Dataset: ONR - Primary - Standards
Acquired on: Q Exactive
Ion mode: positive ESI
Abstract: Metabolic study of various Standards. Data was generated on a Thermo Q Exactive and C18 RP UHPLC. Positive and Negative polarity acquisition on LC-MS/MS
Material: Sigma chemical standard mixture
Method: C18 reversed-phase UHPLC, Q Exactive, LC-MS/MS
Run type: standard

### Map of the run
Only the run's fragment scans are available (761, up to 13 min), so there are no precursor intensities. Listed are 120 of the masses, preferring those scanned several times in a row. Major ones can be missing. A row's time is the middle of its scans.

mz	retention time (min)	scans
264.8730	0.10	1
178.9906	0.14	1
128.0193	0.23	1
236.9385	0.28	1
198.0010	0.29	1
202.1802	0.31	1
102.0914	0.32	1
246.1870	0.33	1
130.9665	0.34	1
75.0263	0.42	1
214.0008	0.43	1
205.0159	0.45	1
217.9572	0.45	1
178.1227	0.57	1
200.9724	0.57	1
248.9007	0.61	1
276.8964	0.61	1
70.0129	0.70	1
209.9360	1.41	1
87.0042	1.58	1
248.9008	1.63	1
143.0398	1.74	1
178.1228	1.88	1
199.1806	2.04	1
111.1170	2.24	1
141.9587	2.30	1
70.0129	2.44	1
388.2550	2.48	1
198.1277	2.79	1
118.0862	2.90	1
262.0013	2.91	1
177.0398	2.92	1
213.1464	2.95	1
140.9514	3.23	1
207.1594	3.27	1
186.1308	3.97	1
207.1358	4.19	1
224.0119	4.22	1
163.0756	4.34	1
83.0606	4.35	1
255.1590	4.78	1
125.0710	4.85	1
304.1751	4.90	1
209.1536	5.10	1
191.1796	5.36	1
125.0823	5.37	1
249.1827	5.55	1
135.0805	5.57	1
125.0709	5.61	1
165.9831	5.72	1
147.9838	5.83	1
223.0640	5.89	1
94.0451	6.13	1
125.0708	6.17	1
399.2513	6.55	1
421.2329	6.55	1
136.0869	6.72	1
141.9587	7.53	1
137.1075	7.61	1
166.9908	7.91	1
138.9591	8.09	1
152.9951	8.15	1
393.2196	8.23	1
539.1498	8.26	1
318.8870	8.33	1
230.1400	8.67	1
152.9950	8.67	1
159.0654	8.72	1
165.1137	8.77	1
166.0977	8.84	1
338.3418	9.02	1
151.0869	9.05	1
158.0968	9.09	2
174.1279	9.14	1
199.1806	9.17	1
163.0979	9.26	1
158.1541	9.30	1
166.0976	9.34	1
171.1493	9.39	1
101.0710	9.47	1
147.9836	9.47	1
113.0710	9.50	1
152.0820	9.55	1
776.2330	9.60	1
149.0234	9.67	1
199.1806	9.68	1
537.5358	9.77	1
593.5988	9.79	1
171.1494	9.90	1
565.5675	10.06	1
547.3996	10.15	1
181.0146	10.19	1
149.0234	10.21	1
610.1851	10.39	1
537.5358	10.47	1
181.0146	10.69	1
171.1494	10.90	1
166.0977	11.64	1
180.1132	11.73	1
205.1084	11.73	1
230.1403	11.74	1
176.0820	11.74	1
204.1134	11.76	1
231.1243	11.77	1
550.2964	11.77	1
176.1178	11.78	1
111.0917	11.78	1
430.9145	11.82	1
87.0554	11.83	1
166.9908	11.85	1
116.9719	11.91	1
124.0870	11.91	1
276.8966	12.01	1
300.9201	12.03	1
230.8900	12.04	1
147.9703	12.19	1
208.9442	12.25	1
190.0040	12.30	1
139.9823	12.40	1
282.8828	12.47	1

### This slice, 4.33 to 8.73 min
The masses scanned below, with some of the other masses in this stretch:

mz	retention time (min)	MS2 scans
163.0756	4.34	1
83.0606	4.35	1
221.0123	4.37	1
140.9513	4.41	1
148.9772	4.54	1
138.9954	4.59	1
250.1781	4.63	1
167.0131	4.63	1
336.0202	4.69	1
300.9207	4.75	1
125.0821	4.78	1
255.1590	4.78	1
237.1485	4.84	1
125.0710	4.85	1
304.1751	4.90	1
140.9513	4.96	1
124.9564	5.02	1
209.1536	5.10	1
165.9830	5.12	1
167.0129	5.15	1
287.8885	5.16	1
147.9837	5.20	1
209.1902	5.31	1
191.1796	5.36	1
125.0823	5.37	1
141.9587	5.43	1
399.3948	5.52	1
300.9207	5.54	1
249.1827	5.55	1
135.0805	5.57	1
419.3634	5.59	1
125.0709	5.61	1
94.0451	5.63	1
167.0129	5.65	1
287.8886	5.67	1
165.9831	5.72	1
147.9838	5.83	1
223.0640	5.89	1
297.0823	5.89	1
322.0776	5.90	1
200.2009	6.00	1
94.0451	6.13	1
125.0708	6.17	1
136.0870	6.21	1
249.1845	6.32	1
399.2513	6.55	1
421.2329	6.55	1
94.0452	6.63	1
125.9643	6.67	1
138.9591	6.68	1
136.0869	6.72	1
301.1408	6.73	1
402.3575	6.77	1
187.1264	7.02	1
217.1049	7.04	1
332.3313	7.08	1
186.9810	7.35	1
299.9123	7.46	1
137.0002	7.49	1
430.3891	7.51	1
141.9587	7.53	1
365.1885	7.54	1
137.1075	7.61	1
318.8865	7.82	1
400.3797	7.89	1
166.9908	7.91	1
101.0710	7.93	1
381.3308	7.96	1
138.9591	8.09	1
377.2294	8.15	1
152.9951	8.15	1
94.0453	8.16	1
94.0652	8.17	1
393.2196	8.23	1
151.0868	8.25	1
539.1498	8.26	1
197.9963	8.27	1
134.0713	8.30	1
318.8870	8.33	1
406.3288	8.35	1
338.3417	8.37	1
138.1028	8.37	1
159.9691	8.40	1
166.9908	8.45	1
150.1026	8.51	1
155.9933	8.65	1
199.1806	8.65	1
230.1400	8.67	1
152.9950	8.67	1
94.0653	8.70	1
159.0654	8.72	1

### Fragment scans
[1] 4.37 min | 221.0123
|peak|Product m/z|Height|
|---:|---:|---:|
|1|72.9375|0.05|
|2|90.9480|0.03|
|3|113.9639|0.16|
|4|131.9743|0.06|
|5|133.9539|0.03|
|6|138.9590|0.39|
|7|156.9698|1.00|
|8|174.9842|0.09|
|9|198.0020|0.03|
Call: Likely inorganic or metal-containing ion.

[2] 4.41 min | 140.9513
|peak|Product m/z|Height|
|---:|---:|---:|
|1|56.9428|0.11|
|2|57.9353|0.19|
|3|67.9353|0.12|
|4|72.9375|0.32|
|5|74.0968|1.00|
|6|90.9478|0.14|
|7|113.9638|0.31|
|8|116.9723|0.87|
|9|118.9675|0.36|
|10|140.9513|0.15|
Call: Likely inorganic or metal-containing ion.

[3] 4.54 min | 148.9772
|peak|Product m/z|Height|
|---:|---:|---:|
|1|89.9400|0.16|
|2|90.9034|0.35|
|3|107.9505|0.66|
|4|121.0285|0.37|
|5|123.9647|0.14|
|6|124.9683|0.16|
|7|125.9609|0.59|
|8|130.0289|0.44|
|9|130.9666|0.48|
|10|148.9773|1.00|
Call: Likely inorganic or metal-containing ion.

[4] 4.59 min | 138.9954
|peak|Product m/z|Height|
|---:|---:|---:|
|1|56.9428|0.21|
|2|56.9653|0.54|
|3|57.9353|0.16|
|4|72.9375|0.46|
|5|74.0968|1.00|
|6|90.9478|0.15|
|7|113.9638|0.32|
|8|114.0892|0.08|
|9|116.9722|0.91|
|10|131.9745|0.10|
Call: Likely inorganic or metal-containing ion.

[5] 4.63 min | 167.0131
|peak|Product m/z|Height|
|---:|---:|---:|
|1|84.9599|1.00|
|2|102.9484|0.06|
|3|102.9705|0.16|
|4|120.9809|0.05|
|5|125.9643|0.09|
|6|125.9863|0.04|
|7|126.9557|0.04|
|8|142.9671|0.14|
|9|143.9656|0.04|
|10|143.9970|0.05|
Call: Likely inorganic or metal-containing ion.

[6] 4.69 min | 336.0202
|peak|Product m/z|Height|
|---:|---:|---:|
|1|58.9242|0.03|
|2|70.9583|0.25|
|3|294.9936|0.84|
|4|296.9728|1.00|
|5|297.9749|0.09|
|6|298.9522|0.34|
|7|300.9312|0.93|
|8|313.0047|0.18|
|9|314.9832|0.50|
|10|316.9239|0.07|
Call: Likely inorganic or metal-containing ion.

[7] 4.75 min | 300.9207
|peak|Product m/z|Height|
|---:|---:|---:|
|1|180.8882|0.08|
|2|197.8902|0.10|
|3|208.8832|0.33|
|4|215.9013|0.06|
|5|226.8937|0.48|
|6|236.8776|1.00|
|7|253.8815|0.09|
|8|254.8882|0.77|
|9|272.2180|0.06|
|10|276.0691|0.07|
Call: Likely inorganic or metal-containing ion.

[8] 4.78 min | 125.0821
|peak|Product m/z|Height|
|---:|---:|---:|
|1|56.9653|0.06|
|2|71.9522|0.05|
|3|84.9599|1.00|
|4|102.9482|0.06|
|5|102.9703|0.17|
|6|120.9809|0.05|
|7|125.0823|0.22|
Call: Likely inorganic or metal-containing ion.

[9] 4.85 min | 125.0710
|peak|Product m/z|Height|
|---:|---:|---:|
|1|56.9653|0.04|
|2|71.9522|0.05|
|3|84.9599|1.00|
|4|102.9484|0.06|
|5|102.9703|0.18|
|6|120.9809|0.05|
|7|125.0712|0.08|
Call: Best ion formula, uncertain: C6H9N2O+. This spectrum alone may not be enough to confirm it. Some main peaks are unassigned, so the spectrum may be mixed.

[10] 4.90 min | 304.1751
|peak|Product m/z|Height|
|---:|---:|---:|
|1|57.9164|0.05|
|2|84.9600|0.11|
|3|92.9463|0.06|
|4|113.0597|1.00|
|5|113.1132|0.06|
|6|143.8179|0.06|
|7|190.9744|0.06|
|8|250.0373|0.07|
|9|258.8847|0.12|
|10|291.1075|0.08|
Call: Tentatively C=C(C)C(=O)OCCOCCOCCOC(=O)C(=C)C (C14H22O6, [M+NH4]+). Class: Carboxylic acids and derivatives.
Candidates for C14H22O6 [M+NH4]+, with the chance of each: C=C(C)C(=O)OCCOCCOCCOC(=O)C(=C)C, p=67%; other, p=33%
Peaks: m/z 113.0597 C6H9O2+

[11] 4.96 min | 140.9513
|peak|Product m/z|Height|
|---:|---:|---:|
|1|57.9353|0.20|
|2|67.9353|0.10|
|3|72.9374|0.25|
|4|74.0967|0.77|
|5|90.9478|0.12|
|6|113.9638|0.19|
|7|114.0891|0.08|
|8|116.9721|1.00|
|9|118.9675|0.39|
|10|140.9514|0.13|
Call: Likely inorganic or metal-containing ion.

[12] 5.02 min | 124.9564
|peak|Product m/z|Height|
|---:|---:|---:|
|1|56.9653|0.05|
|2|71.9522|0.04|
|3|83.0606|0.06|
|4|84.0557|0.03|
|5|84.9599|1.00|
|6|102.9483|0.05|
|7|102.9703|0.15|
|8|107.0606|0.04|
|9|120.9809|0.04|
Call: Likely inorganic or metal-containing ion.

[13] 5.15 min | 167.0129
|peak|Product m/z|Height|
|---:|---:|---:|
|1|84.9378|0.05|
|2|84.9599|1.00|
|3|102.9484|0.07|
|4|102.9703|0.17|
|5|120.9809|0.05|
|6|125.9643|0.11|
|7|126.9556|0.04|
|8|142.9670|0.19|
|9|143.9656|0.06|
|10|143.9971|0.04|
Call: Likely inorganic or metal-containing ion.

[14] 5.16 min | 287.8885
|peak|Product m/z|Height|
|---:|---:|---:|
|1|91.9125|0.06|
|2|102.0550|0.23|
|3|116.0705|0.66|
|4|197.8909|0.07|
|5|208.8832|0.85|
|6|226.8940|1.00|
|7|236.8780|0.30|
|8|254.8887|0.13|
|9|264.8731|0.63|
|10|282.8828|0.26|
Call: Likely inorganic or metal-containing ion.

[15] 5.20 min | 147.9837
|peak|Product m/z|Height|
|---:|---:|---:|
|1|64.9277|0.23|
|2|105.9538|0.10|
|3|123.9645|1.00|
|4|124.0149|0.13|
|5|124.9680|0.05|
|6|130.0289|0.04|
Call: Likely inorganic or metal-containing ion.

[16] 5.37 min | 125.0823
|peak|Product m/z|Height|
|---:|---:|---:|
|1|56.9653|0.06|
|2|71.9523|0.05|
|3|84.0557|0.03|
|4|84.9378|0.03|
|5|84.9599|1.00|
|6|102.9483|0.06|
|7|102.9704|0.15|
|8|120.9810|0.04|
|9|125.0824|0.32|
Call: Likely inorganic or metal-containing ion.

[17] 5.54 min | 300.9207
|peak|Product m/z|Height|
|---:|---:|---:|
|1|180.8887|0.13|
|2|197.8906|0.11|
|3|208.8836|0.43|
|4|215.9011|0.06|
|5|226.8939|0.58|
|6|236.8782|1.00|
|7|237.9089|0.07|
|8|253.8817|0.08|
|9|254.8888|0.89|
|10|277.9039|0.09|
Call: Likely inorganic or metal-containing ion.

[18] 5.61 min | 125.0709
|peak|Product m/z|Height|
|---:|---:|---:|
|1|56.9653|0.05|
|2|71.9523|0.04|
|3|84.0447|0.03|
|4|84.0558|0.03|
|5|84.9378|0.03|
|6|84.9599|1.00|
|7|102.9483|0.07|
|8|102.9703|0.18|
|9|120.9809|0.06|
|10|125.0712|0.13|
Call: Best ion formula, uncertain: C6H9N2O+. This spectrum alone may not be enough to confirm it. Some main peaks are unassigned, so the spectrum may be mixed.

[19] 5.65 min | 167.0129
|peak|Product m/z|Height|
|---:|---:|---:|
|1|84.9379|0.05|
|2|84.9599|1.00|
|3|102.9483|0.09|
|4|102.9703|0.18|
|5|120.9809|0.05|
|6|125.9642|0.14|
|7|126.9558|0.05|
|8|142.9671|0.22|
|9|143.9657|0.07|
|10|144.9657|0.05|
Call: Likely inorganic or metal-containing ion.

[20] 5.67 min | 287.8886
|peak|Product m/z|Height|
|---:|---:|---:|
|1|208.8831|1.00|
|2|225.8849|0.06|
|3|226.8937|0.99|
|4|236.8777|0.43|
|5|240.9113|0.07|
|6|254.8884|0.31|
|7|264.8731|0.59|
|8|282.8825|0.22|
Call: Likely inorganic or metal-containing ion.

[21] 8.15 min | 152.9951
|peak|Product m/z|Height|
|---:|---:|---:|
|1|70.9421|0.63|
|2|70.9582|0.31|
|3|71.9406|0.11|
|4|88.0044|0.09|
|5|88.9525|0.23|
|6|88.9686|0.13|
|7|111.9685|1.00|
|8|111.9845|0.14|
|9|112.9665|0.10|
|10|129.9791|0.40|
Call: Likely inorganic or metal-containing ion.

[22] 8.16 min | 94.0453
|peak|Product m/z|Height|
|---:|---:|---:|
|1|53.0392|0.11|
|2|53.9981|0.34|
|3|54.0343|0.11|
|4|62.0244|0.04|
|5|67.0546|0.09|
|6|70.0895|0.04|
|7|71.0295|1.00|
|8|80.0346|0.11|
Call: No formula scored well. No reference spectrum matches.

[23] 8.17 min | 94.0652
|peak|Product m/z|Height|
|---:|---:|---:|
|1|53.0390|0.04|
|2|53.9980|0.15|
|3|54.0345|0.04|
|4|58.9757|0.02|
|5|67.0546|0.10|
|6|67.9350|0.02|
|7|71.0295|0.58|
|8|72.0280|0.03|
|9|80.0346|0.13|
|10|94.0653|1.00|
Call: Best ion formula, uncertain: C6H8N+.

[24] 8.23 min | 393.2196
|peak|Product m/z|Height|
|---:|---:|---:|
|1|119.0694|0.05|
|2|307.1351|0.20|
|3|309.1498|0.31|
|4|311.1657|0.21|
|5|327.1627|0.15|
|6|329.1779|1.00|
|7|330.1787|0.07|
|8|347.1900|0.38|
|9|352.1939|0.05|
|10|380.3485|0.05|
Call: Tentative formulas, best first: C24H29N2O3+, score 0.09. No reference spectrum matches.

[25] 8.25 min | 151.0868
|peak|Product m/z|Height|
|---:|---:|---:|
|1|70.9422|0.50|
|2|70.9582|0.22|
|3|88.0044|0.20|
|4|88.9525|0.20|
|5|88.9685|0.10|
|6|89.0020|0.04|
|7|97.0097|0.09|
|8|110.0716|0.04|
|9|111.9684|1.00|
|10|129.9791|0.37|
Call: Best ion formula, uncertain: C8H11N2O+. This scan alone may not settle the call. Some main peaks are unassigned, so the spectrum may be mixed.

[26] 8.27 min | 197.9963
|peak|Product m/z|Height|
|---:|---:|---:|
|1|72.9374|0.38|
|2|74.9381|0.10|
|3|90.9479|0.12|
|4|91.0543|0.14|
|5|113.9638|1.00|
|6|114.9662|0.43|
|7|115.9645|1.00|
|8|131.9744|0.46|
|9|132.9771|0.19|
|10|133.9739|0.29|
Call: Likely inorganic or metal-containing ion.

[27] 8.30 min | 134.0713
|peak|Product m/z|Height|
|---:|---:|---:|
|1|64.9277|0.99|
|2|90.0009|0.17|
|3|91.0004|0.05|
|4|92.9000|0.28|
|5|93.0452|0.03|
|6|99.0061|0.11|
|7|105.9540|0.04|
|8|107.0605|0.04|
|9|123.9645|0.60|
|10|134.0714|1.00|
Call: Likely inorganic or metal-containing ion.

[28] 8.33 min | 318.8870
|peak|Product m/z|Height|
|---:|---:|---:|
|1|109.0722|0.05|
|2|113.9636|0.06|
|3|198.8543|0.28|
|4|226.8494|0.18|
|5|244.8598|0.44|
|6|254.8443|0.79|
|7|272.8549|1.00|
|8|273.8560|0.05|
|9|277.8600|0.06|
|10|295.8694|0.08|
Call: Likely inorganic or metal-containing ion.

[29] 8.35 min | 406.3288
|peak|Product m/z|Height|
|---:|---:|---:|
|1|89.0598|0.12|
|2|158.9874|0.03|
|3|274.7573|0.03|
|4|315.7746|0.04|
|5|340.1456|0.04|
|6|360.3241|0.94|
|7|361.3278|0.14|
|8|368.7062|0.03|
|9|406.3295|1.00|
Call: Best ion formula, uncertain: C23H45NNaO3+. This scan alone may not settle the call.
Peaks: m/z 406.3295 C23H45NNaO3+ precursor; m/z 360.3241 C22H43NNaO+ (CH2O2 lost)

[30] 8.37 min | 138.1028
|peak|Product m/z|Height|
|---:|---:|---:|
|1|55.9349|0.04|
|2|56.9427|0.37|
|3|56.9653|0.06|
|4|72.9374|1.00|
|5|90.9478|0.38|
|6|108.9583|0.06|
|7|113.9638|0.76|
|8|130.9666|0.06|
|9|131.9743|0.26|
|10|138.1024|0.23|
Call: Likely inorganic or metal-containing ion.

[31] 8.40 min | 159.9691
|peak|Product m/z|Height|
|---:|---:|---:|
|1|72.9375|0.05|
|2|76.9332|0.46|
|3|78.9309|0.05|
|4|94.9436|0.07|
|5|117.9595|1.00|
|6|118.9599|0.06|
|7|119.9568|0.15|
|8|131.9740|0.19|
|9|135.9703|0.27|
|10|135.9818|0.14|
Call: Likely inorganic or metal-containing ion.

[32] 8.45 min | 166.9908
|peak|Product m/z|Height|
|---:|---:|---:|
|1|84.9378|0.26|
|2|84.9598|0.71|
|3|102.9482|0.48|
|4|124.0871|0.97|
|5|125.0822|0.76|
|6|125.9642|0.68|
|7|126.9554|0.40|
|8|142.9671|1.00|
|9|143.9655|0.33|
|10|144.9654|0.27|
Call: Likely inorganic or metal-containing ion.

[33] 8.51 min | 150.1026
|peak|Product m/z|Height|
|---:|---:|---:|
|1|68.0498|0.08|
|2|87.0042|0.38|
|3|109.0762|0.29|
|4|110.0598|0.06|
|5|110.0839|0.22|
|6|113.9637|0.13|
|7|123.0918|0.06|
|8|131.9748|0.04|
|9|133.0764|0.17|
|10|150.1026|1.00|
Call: Ion formula C8H12N3+; adduct and structure open.
Peaks: m/z 150.1026 C8H12N3+ precursor; m/z 133.0764 C8H9N2+ (NH3 lost); m/z 123.0918 C7H11N2+ (HCN lost); m/z 109.0762 C6H9N2+ (C2H3N lost); m/z 68.0498 C4H6N+ (C4H6N2 lost)

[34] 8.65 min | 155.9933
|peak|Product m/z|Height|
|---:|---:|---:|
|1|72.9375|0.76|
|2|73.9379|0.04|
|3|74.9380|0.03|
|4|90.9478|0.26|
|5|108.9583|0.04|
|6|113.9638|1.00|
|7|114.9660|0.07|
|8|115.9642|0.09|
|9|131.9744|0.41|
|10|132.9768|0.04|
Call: Likely inorganic or metal-containing ion.

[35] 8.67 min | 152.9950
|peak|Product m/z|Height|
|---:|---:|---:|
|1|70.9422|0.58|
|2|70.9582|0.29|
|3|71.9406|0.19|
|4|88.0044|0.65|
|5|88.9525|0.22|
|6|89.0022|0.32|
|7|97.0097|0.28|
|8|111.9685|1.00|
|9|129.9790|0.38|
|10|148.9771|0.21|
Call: Likely inorganic or metal-containing ion.

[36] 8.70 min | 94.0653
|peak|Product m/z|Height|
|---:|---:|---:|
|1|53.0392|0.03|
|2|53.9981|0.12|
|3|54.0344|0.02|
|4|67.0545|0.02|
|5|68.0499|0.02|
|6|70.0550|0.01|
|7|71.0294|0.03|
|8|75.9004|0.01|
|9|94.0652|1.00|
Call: Best ion formula, uncertain: C6H8N+.

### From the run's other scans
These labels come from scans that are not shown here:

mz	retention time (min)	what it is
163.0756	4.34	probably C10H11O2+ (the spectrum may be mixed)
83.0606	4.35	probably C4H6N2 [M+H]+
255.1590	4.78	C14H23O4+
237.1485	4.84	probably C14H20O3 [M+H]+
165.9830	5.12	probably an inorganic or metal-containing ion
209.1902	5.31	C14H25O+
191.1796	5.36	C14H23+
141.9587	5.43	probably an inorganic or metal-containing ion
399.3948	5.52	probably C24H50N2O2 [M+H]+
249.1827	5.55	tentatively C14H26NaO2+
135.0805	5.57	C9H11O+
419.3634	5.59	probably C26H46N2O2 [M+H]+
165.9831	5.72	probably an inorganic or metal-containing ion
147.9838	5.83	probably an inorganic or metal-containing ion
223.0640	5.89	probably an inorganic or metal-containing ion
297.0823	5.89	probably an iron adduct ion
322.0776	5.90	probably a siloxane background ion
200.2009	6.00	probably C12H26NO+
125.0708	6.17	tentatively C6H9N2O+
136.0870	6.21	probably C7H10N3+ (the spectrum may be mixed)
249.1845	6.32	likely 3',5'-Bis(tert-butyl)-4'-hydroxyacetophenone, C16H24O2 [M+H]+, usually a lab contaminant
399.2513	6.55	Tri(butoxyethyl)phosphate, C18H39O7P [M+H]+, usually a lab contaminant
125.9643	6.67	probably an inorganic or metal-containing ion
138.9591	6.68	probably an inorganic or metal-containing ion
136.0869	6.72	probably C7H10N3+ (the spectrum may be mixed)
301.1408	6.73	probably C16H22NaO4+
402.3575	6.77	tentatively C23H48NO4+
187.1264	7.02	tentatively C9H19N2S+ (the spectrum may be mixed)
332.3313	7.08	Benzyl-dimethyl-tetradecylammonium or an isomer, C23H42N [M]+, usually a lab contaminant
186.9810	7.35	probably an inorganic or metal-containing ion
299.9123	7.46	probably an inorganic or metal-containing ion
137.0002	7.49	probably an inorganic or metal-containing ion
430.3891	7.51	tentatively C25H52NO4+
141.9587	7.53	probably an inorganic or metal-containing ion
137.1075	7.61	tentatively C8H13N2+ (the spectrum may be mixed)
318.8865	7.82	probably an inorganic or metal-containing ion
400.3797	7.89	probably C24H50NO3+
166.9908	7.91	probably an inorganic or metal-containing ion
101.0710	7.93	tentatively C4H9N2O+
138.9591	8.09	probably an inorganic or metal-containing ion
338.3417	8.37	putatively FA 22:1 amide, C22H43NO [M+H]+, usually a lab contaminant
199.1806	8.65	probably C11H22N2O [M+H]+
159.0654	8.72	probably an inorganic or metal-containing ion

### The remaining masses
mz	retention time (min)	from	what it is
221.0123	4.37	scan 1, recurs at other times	probably an inorganic or metal-containing ion (perhaps background, or a peak's tail)
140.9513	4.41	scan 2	probably an inorganic or metal-containing ion
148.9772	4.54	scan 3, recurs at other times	probably an inorganic or metal-containing ion (perhaps background, or a peak's tail)
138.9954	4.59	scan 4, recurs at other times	probably an inorganic or metal-containing ion (perhaps background, or a peak's tail)
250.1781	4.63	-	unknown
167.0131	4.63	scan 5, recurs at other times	probably an inorganic or metal-containing ion (perhaps background, or a peak's tail)
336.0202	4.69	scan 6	probably an inorganic or metal-containing ion
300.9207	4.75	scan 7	probably an inorganic or metal-containing ion
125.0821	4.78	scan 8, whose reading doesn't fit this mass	unknown
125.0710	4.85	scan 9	tentatively C6H9N2O+ (the spectrum may be mixed)
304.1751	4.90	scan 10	tentatively C=C(C)C(=O)OCCOCCOCCOC(=O)C(=C)C, C14H22O6 [M+NH4]+, usually a lab contaminant
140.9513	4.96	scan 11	probably an inorganic or metal-containing ion
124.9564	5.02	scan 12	probably an inorganic or metal-containing ion
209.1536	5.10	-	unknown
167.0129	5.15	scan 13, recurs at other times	probably an inorganic or metal-containing ion (perhaps background, or a peak's tail)
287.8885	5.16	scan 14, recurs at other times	probably an inorganic or metal-containing ion (perhaps background, or a peak's tail)
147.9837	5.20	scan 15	probably an inorganic or metal-containing ion
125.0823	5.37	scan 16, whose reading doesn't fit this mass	unknown
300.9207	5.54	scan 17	probably an inorganic or metal-containing ion
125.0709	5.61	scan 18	tentatively C6H9N2O+ (the spectrum may be mixed)
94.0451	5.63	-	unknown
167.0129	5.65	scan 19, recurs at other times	probably an inorganic or metal-containing ion (perhaps background, or a peak's tail)
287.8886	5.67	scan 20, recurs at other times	probably an inorganic or metal-containing ion (perhaps background, or a peak's tail)
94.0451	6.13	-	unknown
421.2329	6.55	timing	probably [M+Na]+ of the molecule that gives 399.2513 (Tri(butoxyethyl)phosphate), usually a lab contaminant
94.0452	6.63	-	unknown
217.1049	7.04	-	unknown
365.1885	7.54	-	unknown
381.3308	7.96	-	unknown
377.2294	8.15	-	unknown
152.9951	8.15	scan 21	probably an inorganic or metal-containing ion
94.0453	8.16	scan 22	unknown
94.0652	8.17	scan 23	tentatively C6H8N+
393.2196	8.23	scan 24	unknown
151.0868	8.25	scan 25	tentatively C8H11N2O+ (the spectrum may be mixed)
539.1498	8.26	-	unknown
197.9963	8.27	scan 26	probably an inorganic or metal-containing ion
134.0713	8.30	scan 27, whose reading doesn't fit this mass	unknown
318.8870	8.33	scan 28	probably an inorganic or metal-containing ion
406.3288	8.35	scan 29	tentatively C23H45NNaO3+
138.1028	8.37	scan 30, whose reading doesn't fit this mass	unknown
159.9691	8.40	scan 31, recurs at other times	probably an inorganic or metal-containing ion (perhaps background, or a peak's tail)
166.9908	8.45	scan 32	probably an inorganic or metal-containing ion
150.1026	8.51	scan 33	C8H12N3+
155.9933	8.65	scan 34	probably an inorganic or metal-containing ion
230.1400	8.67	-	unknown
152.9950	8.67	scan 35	probably an inorganic or metal-containing ion
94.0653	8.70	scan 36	tentatively C6H8N+

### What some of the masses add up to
- At 6.55 min, 2 masses probably come from one molecule, Tri(butoxyethyl)phosphate (C18H39O7P), usually a lab contaminant: 399.2513 [M+H]+ and 421.2329 [M+Na]+.